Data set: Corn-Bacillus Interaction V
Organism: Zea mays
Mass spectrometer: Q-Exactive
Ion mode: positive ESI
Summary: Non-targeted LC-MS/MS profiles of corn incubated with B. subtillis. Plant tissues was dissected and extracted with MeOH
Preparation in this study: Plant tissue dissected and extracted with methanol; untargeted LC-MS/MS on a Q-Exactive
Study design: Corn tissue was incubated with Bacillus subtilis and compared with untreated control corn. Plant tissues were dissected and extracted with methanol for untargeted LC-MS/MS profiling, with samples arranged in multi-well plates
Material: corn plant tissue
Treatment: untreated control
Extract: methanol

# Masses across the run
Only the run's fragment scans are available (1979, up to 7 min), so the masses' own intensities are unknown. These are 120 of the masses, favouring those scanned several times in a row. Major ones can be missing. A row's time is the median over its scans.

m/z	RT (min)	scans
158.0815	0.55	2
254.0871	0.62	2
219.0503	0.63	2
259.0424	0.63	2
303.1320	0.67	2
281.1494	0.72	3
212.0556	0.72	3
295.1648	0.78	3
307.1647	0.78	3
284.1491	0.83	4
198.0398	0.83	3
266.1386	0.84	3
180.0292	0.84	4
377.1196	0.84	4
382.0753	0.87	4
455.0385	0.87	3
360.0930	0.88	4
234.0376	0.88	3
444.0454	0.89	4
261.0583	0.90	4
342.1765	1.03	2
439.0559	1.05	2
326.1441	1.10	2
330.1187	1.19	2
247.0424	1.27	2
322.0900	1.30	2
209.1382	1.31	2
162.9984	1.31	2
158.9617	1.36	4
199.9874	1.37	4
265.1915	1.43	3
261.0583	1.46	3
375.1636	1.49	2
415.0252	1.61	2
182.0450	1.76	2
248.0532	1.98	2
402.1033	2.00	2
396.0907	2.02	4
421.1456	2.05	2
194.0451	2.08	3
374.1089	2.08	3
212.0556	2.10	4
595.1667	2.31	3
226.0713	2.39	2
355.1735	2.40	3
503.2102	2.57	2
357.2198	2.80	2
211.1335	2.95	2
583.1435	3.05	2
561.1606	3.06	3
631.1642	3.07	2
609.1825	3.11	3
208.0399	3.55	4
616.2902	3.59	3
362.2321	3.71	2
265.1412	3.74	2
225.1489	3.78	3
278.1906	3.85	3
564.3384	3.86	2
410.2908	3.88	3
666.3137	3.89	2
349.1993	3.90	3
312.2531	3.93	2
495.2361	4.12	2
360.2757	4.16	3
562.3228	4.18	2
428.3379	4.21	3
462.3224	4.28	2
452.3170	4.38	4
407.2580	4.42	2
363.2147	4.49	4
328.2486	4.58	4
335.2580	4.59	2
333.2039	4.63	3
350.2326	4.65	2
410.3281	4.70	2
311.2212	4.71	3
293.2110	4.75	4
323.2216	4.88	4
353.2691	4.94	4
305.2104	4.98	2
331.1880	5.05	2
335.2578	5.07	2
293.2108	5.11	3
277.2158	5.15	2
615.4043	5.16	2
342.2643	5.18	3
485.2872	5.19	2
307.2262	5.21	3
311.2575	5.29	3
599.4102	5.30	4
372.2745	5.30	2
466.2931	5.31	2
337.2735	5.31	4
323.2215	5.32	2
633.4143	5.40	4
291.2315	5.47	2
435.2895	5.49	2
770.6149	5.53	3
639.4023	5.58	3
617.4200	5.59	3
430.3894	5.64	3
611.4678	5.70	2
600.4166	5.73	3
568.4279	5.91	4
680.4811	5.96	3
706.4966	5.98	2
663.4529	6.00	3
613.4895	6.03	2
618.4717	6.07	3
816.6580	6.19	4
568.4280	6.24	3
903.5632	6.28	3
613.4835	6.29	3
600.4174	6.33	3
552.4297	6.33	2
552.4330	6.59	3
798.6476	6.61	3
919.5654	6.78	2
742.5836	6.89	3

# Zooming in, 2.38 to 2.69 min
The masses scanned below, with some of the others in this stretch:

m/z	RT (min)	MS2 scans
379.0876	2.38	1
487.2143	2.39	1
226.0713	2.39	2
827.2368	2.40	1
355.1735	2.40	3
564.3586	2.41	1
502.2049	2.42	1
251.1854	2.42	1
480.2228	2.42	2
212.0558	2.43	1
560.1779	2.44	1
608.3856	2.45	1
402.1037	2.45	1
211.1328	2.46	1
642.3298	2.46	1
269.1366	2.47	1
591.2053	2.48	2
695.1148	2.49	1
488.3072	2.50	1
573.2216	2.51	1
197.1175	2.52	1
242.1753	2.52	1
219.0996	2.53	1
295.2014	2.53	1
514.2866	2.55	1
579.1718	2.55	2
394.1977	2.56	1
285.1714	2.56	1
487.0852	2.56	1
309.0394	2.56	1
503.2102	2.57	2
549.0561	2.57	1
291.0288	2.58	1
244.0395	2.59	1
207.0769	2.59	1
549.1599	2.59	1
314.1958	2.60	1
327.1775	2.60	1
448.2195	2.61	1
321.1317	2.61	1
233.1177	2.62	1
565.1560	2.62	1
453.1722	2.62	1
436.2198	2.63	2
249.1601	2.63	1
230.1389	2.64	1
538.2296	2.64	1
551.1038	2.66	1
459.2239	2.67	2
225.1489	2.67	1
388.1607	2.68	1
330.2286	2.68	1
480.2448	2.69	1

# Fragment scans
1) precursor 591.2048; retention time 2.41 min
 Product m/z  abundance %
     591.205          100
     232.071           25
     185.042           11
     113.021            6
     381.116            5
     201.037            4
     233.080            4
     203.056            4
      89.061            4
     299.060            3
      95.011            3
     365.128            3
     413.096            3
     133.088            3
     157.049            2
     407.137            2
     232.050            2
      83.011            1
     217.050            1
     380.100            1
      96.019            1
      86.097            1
Ion C27H36NaO13+, likely [M+Na]+ of C27H36O13; structure open. Estimated probability 0.96.
Fragment ions:
  m/z 591.205 C27H36NaO13+ (precursor)
  m/z 381.116 C16H22NaO9+
  m/z 365.128 C11H25O13+
  m/z 233.080 C11H14NaO4+
  m/z 232.071 C11H13NaO4+•
  m/z 217.050 C12H9O4+
  m/z 203.056 C8H11O6+
  m/z 201.037 C6H10NaO6+
  m/z 185.042 C6H10NaO5+
  m/z 157.049 C7H9O4+
  m/z 113.021 C3H6NaO3+
  m/z 95.011 C3H4NaO2+
  m/z 89.061 C4H9O2+
  m/z 83.011 C2H4NaO2+
Structure candidates for C27H36O13 [M+Na]+, most likely first:
  Citrusin B, COc1cc(C(O)C(CO)Oc2c(OC)cc(C=CCO)cc2OC)ccc1OC1OC(CO)C(O)C(O)C1O: 6%
  COc1cc(C(O)C(COC2OC(CO)C(O)C(O)C2O)Oc2c(OC)cc(C=CCO)cc2OC)ccc1O: 5%
  Guaiacylglycerol beta-sinapyl ether 7-O-glucoside, COc1cc(C(OC2OC(CO)C(O)C(O)C2O)C(CO)Oc2c(OC)cc(C=CCO)cc2OC)ccc1O: 5%
  none of these: 84%

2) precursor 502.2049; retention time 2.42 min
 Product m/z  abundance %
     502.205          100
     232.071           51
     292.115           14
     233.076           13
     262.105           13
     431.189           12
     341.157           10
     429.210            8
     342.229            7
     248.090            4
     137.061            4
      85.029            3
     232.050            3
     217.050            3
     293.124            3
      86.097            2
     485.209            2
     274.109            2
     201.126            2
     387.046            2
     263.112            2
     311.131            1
Ion C24H33NNaO9+, likely [M+Na]+ of C24H33NO9; structure open. Estimated probability 0.74.
Fragment ions:
  m/z 502.205 C24H33NNaO9+ (precursor)
  m/z 341.157 C15H26NaO7+
  m/z 293.124 C12H21O8+
  m/z 292.115 C13H19NNaO5+
  m/z 274.109 C15H16NO4+
  m/z 262.105 C12H17NNaO4+
  m/z 248.090 C11H15NNaO4+
  m/z 232.071 C11H13NaO4+•
  m/z 217.050 C12H9O4+
  m/z 201.126 C12H18NaO+
  m/z 86.097 C5H12N+
  m/z 85.029 C4H5O2+
Structure candidates for C24H33NO9 [M+Na]+, most likely first:
  COc1cc(C(NCCO)C(CO)Oc2c(OC)cc(C=CCO)cc2OC)cc(OC)c1O (in silico): 20%
  none of these: 80%

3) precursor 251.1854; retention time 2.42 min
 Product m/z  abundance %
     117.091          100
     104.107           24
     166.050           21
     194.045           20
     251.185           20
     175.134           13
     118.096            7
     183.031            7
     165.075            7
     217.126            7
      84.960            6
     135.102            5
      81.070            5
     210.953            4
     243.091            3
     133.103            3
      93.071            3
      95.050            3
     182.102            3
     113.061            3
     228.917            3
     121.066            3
Ion C12H27O5+, likely [M+H]+ of C12H26O5; structure open. Estimated probability 0.87. Class: Organooxygen compounds.
Fragment ions:
  m/z 251.185 C12H27O5+ (precursor)
  m/z 165.075 C6H13O5+ (C6H14 lost)
  m/z 135.102 C6H15O3+
  m/z 117.091 C6H13O2+
  m/z 81.070 C6H9+
Structure candidates for C12H26O5 [M+H]+, most likely first:
  Tetrapropylene glycol, CC(O)COC(C)COC(C)COC(C)CO: 18%
  CC(O)COCC(C)OC(C)COCC(C)O: 10%
  3-[3-[3-(3-hydroxypropoxy)propoxy]propoxy]propan-1-ol, OCCCOCCCOCCCOCCCO: 3%
  none of these: 69%

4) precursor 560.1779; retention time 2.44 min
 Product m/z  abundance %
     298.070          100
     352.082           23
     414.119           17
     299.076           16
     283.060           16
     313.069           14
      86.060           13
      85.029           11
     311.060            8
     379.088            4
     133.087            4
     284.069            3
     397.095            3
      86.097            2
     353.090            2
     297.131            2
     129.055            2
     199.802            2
Ion C27H30NO12+, likely [M+H]+ of C27H29NO12; structure open. Estimated probability 0.79.
Fragment ions:
  m/z 414.119 C21H20NO8+
  m/z 352.082 C19H14NO6+
  m/z 313.069 C17H13O6+
  m/z 311.060 C10H15O11+
  m/z 298.070 C16H12NO5+
  m/z 283.060 C16H11O5+
  m/z 86.060 C4H8NO+
  m/z 85.029 C4H5O2+

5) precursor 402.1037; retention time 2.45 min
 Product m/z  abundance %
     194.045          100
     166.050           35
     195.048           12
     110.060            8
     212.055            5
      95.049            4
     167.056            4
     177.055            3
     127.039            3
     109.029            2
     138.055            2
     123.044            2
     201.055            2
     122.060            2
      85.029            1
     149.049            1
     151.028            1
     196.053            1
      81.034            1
Ion C16H20NO11+, likely [M+H]+ of C16H19NO11; structure open. Estimated probability 0.99.
Fragment ions:
  m/z 212.055 C9H10NO5+
  m/z 194.045 C9H8NO4+
  m/z 166.050 C8H8NO3+
  m/z 110.060 C6H8NO+

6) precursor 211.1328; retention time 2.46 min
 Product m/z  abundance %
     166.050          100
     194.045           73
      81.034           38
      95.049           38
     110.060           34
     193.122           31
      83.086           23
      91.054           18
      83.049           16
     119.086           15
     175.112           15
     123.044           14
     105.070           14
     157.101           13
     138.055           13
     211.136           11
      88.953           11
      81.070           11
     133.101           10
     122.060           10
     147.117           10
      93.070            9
Composition C12H19O3+; not identified further. Estimated probability 0.99.
Fragment ions:
  m/z 193.122 C12H17O2+ (H2O lost)
  m/z 175.112 C12H15O+ (2 H2O lost)
  m/z 157.101 C12H13+ (3 H2O lost)
  m/z 147.117 C11H15+ (CH2O2 + H2O lost)
  m/z 133.101 C10H13+ (C2H6O3 lost)
  m/z 123.044 C7H7O2+ (C5H12O lost)
  m/z 119.086 C9H11+ (C3H8O3 lost)
  m/z 105.070 C8H9+
  m/z 95.049 C6H7O+
  m/z 93.070 C7H9+
  m/z 91.054 C7H7+
  m/z 83.086 C6H11+
  m/z 83.049 C5H7O+
  m/z 81.070 C6H9+
  m/z 81.034 C5H5O+

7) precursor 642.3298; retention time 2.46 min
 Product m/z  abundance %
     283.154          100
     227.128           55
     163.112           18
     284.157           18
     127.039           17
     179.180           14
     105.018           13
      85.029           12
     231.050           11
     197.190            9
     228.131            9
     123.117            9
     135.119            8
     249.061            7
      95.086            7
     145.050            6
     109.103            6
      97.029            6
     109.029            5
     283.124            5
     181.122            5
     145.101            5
Ion C28H52NO15+, likely [M+NH4]+ of C28H48O15; structure open. This scan alone may not settle the call. Estimated probability 0.78.
Fragment ions:
  m/z 283.154 C15H23O5+
  m/z 249.061 C9H13O8+
  m/z 231.050 C9H11O7+
  m/z 227.128 C12H19O4+
  m/z 197.190 C13H25O+
  m/z 181.122 C11H17O2+
  m/z 179.180 C13H23+
  m/z 163.112 C11H15O+
  m/z 145.101 C11H13+
  m/z 145.050 C6H9O4+
  m/z 127.039 C6H7O3+
  m/z 123.117 C9H15+
  m/z 109.029 C6H5O2+
  m/z 105.018 C3H5O4+
  m/z 97.029 C5H5O2+
  m/z 95.086 C7H11+
  m/z 85.029 C4H5O2+

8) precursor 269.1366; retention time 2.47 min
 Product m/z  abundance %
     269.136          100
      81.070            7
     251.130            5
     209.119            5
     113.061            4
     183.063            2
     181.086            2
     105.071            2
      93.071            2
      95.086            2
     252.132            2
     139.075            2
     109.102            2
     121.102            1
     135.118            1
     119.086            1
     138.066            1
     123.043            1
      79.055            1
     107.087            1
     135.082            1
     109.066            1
Best ion formula, uncertain: C12H22NaO5+. Another ion of the same compound would help confirm this. Estimated probability 0.65.
Fragment ions:
  m/z 269.136 C12H22NaO5+ (precursor)
  m/z 183.063 C7H12NaO4+ (C5H10O lost)
  m/z 181.086 C10H13O3+
  m/z 139.075 C8H11O2+
  m/z 135.118 C10H15+
  m/z 135.082 C9H11O+
  m/z 119.086 C9H11+
  m/z 109.102 C8H13+
  m/z 109.066 C7H9O+
  m/z 107.087 C8H11+
  m/z 95.086 C7H11+
  m/z 93.071 C7H9+
  m/z 81.070 C6H9+
  m/z 79.055 C6H7+

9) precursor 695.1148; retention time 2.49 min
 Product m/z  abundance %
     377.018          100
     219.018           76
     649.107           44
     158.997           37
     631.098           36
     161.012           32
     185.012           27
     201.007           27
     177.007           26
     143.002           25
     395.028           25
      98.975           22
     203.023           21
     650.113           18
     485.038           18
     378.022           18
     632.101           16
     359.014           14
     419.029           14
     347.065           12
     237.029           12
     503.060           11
Mass differences fit CH2O2 to 649.107, CH2O2 + H2O to 631.098.

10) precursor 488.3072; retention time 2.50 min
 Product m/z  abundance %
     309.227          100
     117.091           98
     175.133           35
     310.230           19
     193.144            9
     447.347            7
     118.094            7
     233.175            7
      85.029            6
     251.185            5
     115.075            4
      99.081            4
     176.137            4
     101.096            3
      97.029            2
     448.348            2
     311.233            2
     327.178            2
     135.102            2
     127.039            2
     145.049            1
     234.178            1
Ion C21H46NO11+, likely [M+NH4]+ of C21H42O11; structure open. Estimated probability 0.99.
Fragment ions:
  m/z 309.227 C15H33O6+
  m/z 251.185 C12H27O5+
  m/z 233.175 C12H25O4+
  m/z 193.144 C9H21O4+
  m/z 175.133 C9H19O3+
  m/z 117.091 C6H13O2+
  m/z 115.075 C6H11O2+
  m/z 85.029 C4H5O2+
Structure candidates for C21H42O11 [M+NH4]+, most likely first:
  CC(O)COC(C)COC(C)COC(C)COC(C)COC1OC(CO)C(O)C(O)C1O (in silico): 7%
  CC(CO)OCC(C)OCC(C)OCC(C)OCC(C)OC1OC(CO)C(O)C(O)C1O (in silico): 6%
  none of these: 87%

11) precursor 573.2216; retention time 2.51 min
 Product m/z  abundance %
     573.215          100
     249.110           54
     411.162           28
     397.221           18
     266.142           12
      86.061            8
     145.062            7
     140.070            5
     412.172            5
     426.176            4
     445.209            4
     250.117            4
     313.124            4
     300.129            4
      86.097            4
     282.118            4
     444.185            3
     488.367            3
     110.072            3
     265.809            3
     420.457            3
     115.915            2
Fragments with one fitting formula: 86.097 C5H12N+, 86.061 C4H8NO+.

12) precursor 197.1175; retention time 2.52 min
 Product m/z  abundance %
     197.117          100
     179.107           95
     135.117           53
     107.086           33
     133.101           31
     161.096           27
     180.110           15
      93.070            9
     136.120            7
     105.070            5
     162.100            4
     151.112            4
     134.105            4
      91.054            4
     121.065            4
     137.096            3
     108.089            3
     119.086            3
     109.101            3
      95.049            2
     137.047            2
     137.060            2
Level 2: Loliolide | C11H16O3 | [M+H]+ | C1C(O)CC2(C)OC(=O)C=C2C1(C)C Isomers are not excluded.
Fragment ions:
  m/z 197.117 C11H17O3+ (precursor)
  m/z 179.107 C11H15O2+ (H2O lost)
  m/z 161.096 C11H13O+ (2 H2O lost)
  m/z 151.112 C10H15O+ (CH2O2 lost)
  m/z 137.096 C9H13O+ (C2H4O2 lost)
  m/z 137.060 C8H9O2+ (C3H8O lost)
  m/z 135.117 C10H15+ (CH2O3 lost)
  m/z 133.101 C10H13+ (CH2O2 + H2O lost)
  m/z 121.065 C8H9O+ (C3H8O2 lost)
  m/z 119.086 C9H11+ (C2H6O3 lost)
  m/z 109.101 C8H13+ (C3H4O3 lost)
  m/z 107.086 C8H11+ (C3H6O3 lost)
  m/z 105.070 C8H9+ (C3H8O3 lost)
  m/z 95.049 C6H7O+
  m/z 93.070 C7H9+
  m/z 91.054 C7H7+

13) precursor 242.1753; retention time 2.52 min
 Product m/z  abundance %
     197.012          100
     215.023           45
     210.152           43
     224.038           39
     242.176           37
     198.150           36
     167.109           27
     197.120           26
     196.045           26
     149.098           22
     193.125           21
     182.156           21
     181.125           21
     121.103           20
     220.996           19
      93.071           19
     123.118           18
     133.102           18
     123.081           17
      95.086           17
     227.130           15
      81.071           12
Best ion formula, uncertain: C13H24NO3+. Much of the strong signal is not assigned to this ion.

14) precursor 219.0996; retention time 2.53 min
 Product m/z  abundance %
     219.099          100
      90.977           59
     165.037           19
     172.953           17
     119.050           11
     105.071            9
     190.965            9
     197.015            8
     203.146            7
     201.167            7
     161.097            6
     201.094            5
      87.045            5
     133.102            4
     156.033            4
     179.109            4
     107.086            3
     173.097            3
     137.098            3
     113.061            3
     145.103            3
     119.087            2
Comes out with scan 12, and together they fit one molecule, C11H16O3, as [M+H]+ there and [M+Na]+ here. That would make the ion C11H16NaO3+.

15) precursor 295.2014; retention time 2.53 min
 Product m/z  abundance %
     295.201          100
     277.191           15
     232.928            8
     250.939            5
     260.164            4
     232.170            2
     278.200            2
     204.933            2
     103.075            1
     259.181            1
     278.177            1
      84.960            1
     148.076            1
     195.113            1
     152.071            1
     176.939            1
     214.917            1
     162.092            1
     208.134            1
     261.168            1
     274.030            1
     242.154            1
Mass differences fit H2O to 277.191, H2O + NH3 to 260.164.

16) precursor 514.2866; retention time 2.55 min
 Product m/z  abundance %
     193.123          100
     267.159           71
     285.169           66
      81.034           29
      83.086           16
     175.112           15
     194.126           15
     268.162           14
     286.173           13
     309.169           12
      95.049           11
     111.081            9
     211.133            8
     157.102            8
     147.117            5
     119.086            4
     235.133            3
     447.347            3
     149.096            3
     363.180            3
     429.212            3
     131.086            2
Ion C22H44NO12+, likely [M+NH4]+ of C22H40O12; structure open. Estimated probability 0.94.
Fragment ions:
  m/z 267.159 C15H23O4+
  m/z 211.133 C12H19O3+
  m/z 193.123 C12H17O2+
  m/z 175.112 C12H15O+
  m/z 157.102 C12H13+
  m/z 147.117 C11H15+
  m/z 111.081 C7H11O+
  m/z 95.049 C6H7O+
  m/z 83.086 C6H11+
  m/z 81.034 C5H5O+

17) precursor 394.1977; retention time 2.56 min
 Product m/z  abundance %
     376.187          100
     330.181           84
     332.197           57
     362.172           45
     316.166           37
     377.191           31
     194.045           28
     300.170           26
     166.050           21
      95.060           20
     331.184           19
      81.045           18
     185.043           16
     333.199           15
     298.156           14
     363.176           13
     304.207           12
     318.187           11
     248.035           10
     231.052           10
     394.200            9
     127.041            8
Mass differences fit H2O to 376.187, CH4O to 362.172, CH2O2 + H2O to 330.181. Formula candidates: C19H28N3O6+, score 0.68. Top candidate: [M+H]+ of C19H27N3O6. Assuming C19H28N3O6+: assigned ions: 376.187 C19H26N3O5+, 362.172 C18H24N3O5+, 332.197 C18H26N3O3+, 330.181 C18H24N3O3+, 316.166 C17H22N3O3+, 300.170 C17H22N3O2+, 298.156 C17H20N3O2+, 194.045 C9H8NO4+, 166.050 C8H8NO3+, 95.060 C5H7N2+, 81.045 C4H5N2+.

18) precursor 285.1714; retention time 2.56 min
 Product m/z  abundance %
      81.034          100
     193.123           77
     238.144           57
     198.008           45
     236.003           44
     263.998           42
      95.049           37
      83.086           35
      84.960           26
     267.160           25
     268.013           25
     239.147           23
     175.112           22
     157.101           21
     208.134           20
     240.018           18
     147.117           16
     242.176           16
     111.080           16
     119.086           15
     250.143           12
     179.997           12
Ion C15H25O5+, likely [M+H]+ of C15H24O5; structure open. Estimated probability 0.98.
Fragment ions:
  m/z 267.160 C15H23O4+ (H2O lost)
  m/z 193.123 C12H17O2+ (C3H8O3 lost)
  m/z 175.112 C12H15O+
  m/z 157.101 C12H13+
  m/z 147.117 C11H15+
  m/z 119.086 C9H11+
  m/z 111.080 C7H11O+
  m/z 95.049 C6H7O+
  m/z 83.086 C6H11+
  m/z 81.034 C5H5O+
Structure candidates for C15H24O5 [M+H]+, most likely first:
  O=C(CCCCCCCc1ccco1)OCC(O)CO (in silico): 11%
  none of these: 89%

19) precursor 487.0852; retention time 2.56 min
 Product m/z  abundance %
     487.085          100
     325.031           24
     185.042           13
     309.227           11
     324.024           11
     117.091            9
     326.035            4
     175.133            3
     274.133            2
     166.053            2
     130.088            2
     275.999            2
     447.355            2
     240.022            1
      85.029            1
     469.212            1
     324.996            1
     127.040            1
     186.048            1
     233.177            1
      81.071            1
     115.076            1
Hyperoside, O=c1c(OC2OC(CO)C(O)C(O)C2O)c(-c2ccc(O)c(O)c2)oc2cc(O)cc(O)c12 or a close isomer (C21H20O12, [M+Na]+). Estimated probability 0.98. Class: Flavonoids.
Fragment ions:
  m/z 487.085 C21H20NaO12+ (precursor)
  m/z 325.031 C15H10NaO7+
  m/z 324.024 C15H9NaO7+•
  m/z 185.042 C6H10NaO5+
  m/z 117.091 C6H13O2+
  m/z 85.029 C4H5O2+

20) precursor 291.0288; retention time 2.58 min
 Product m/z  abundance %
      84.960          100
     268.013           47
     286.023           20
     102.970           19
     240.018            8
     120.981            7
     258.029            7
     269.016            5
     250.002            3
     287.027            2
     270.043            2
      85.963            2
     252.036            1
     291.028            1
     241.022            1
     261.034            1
Likely calcium adduct ion: CaC11H11N2O5+. Estimated probability 0.65.

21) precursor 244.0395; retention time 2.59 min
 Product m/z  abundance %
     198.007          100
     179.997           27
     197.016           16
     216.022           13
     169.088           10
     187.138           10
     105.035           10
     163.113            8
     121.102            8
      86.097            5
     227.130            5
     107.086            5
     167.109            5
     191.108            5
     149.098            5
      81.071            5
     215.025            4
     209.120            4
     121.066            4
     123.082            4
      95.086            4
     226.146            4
No annotation.

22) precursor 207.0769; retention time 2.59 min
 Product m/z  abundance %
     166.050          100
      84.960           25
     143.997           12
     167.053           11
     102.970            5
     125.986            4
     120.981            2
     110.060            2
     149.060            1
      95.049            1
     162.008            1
Best ion formula, uncertain: C10H11N2O3+. Another ion of the same compound would help confirm this. Estimated probability 0.62.
Fragment ions:
  m/z 166.050 C8H8NO3+ (C2H3N lost)

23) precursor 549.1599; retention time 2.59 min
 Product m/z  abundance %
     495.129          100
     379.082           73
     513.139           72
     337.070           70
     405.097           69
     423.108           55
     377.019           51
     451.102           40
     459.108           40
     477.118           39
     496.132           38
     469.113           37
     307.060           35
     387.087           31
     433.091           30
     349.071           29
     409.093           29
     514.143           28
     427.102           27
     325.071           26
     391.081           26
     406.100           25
Ion C26H29O13+, likely [M+H]+ of C26H28O13; structure open. Estimated probability 0.98. Class: Flavonoids.
Fragment ions:
  m/z 513.139 C26H25O11+ (2 H2O lost)
  m/z 495.129 C26H23O10+ (3 H2O lost)
  m/z 477.118 C26H21O9+
  m/z 469.113 C24H21O10+
  m/z 459.108 C26H19O8+
  m/z 451.102 C24H19O9+
  m/z 433.091 C24H17O8+
  m/z 427.102 C22H19O9+
  m/z 423.108 C23H19O8+
  m/z 405.097 C23H17O7+
  m/z 387.087 C23H15O6+
  m/z 337.070 C19H13O6+
  m/z 325.071 C18H13O6+
  m/z 307.060 C18H11O5+
Structure candidates for C26H28O13 [M+H]+, most likely first:
  CC1OC(c2c(O)c(C3OCC(O)C(O)C3O)c3oc(-c4ccc(O)cc4)cc(=O)c3c2O)C(O)C(O)C1O (in silico): 8%
  CC1OC(c2c(O)c(C3OCC(O)C(O)C3O)c(O)c3c(=O)cc(-c4ccc(O)cc4)oc23)C(O)C(O)C1O (in silico): 4%
  none of these: 88%

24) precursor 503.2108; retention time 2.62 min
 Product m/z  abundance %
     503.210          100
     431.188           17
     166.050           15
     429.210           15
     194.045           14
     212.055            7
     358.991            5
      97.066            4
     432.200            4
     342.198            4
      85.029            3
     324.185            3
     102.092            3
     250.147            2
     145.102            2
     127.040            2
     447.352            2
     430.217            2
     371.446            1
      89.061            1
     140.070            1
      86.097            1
Best ion formula, uncertain: C21H36NaO12+. Another ion of the same compound would help confirm this.

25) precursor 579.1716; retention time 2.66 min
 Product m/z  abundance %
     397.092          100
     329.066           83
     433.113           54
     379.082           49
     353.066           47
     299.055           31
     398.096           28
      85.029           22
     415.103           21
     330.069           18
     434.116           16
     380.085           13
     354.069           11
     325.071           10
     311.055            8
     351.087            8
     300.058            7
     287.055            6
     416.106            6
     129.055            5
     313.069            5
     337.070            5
[M+H]+ of C27H30O14; a weak lead is CC1OC(OC2C(c3c(O)cc4oc(-c5ccc(O)c(O)c5)cc(=O)c4c3O)OC(C)C(O)C2O)C(O)C(O)C1O or something close to it. Estimated probability 0.51. Class: Flavonoids.
Fragment ions:
  m/z 433.113 C21H21O10+
  m/z 415.103 C21H19O9+
  m/z 397.092 C21H17O8+
  m/z 353.066 C19H13O7+
  m/z 351.087 C20H15O6+
  m/z 337.070 C19H13O6+
  m/z 329.066 C17H13O7+
  m/z 325.071 C18H13O6+
  m/z 313.069 C17H13O6+
  m/z 311.055 C17H11O6+
  m/z 299.055 C16H11O6+
  m/z 287.055 C15H11O6+
  m/z 129.055 C6H9O3+
  m/z 85.029 C4H5O2+
Structure candidates for C27H30O14 [M+H]+, most likely first:
  CC1OC(OC2C(c3c(O)cc4oc(-c5ccc(O)c(O)c5)cc(=O)c4c3O)OC(C)C(O)C2O)C(O)C(O)C1O: 11%
  none of these: 89%

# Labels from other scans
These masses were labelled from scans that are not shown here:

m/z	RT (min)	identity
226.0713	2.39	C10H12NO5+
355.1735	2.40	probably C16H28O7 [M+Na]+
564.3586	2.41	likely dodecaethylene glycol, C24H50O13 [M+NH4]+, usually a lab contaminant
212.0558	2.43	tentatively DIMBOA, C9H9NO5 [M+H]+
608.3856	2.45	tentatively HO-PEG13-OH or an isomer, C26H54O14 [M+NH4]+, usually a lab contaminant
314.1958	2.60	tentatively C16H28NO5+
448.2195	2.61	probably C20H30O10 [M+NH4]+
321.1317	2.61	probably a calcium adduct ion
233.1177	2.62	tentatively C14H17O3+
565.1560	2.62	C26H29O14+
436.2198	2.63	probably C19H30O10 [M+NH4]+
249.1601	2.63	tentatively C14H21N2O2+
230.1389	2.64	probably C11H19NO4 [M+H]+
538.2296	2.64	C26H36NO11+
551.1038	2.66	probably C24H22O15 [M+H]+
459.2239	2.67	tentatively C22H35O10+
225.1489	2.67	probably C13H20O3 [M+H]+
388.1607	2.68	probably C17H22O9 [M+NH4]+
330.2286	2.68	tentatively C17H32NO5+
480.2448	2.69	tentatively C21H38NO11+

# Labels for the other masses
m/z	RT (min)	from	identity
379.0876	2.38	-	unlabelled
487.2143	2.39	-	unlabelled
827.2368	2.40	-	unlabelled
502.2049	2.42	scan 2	probably C24H33NO9 [M+Na]+
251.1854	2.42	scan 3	probably C12H26O5 [M+H]+
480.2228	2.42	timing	probably [M+H]+ of the molecule that gives 502.2049 (C24H33NO9)
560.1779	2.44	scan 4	probably C27H29NO12 [M+H]+
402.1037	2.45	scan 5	probably C16H19NO11 [M+H]+
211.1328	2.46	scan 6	C12H19O3+
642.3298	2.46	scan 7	probably C28H48O15 [M+NH4]+
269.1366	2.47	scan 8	tentatively C12H22NaO5+
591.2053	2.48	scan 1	probably C27H36O13 [M+Na]+
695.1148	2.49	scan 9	unlabelled
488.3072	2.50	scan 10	probably C21H42O11 [M+NH4]+
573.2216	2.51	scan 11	unlabelled
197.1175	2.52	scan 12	putatively Loliolide, C11H16O3 [M+H]+
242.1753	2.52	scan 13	tentatively C13H24NO3+ (the spectrum may be mixed)
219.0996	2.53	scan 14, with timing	probably [M+Na]+ of the molecule that gives 197.1175 (putatively Loliolide)
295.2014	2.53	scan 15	unlabelled
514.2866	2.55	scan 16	probably C22H40O12 [M+NH4]+
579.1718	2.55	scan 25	tentatively CC1OC(OC2C(c3c(O)cc4oc(-c5ccc(O)c(O)c5)cc(=O)c4c3O)OC(C)C(O)C2O)C(O)C(O)C1O or an isomer, C27H30O14 [M+H]+
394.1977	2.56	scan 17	unlabelled
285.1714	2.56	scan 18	probably C15H24O5 [M+H]+
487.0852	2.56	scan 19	Hyperoside or an isomer, C21H20O12 [M+Na]+
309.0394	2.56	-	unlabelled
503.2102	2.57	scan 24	tentatively C21H36NaO12+
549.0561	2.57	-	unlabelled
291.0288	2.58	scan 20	probably a calcium adduct ion
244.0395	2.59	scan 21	unlabelled
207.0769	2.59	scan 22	tentatively C10H11N2O3+
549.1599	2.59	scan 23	probably C26H28O13 [M+H]+
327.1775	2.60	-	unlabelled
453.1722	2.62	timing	probably [M+Na]+ of the molecule that gives 448.2195 (C20H30O10)

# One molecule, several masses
- At 2.42 min, 2 masses probably come from one molecule, C24H33NO9: 502.2049 [M+Na]+ and 480.2228 [M+H]+.
- At 2.52 min, 2 masses probably come from one molecule, putatively Loliolide (C11H16O3): 197.1175 [M+H]+ and 219.0996 [M+Na]+.
- At 2.61 min, 2 masses probably come from one molecule, C20H30O10: 448.2195 [M+NH4]+ and 453.1722 [M+Na]+.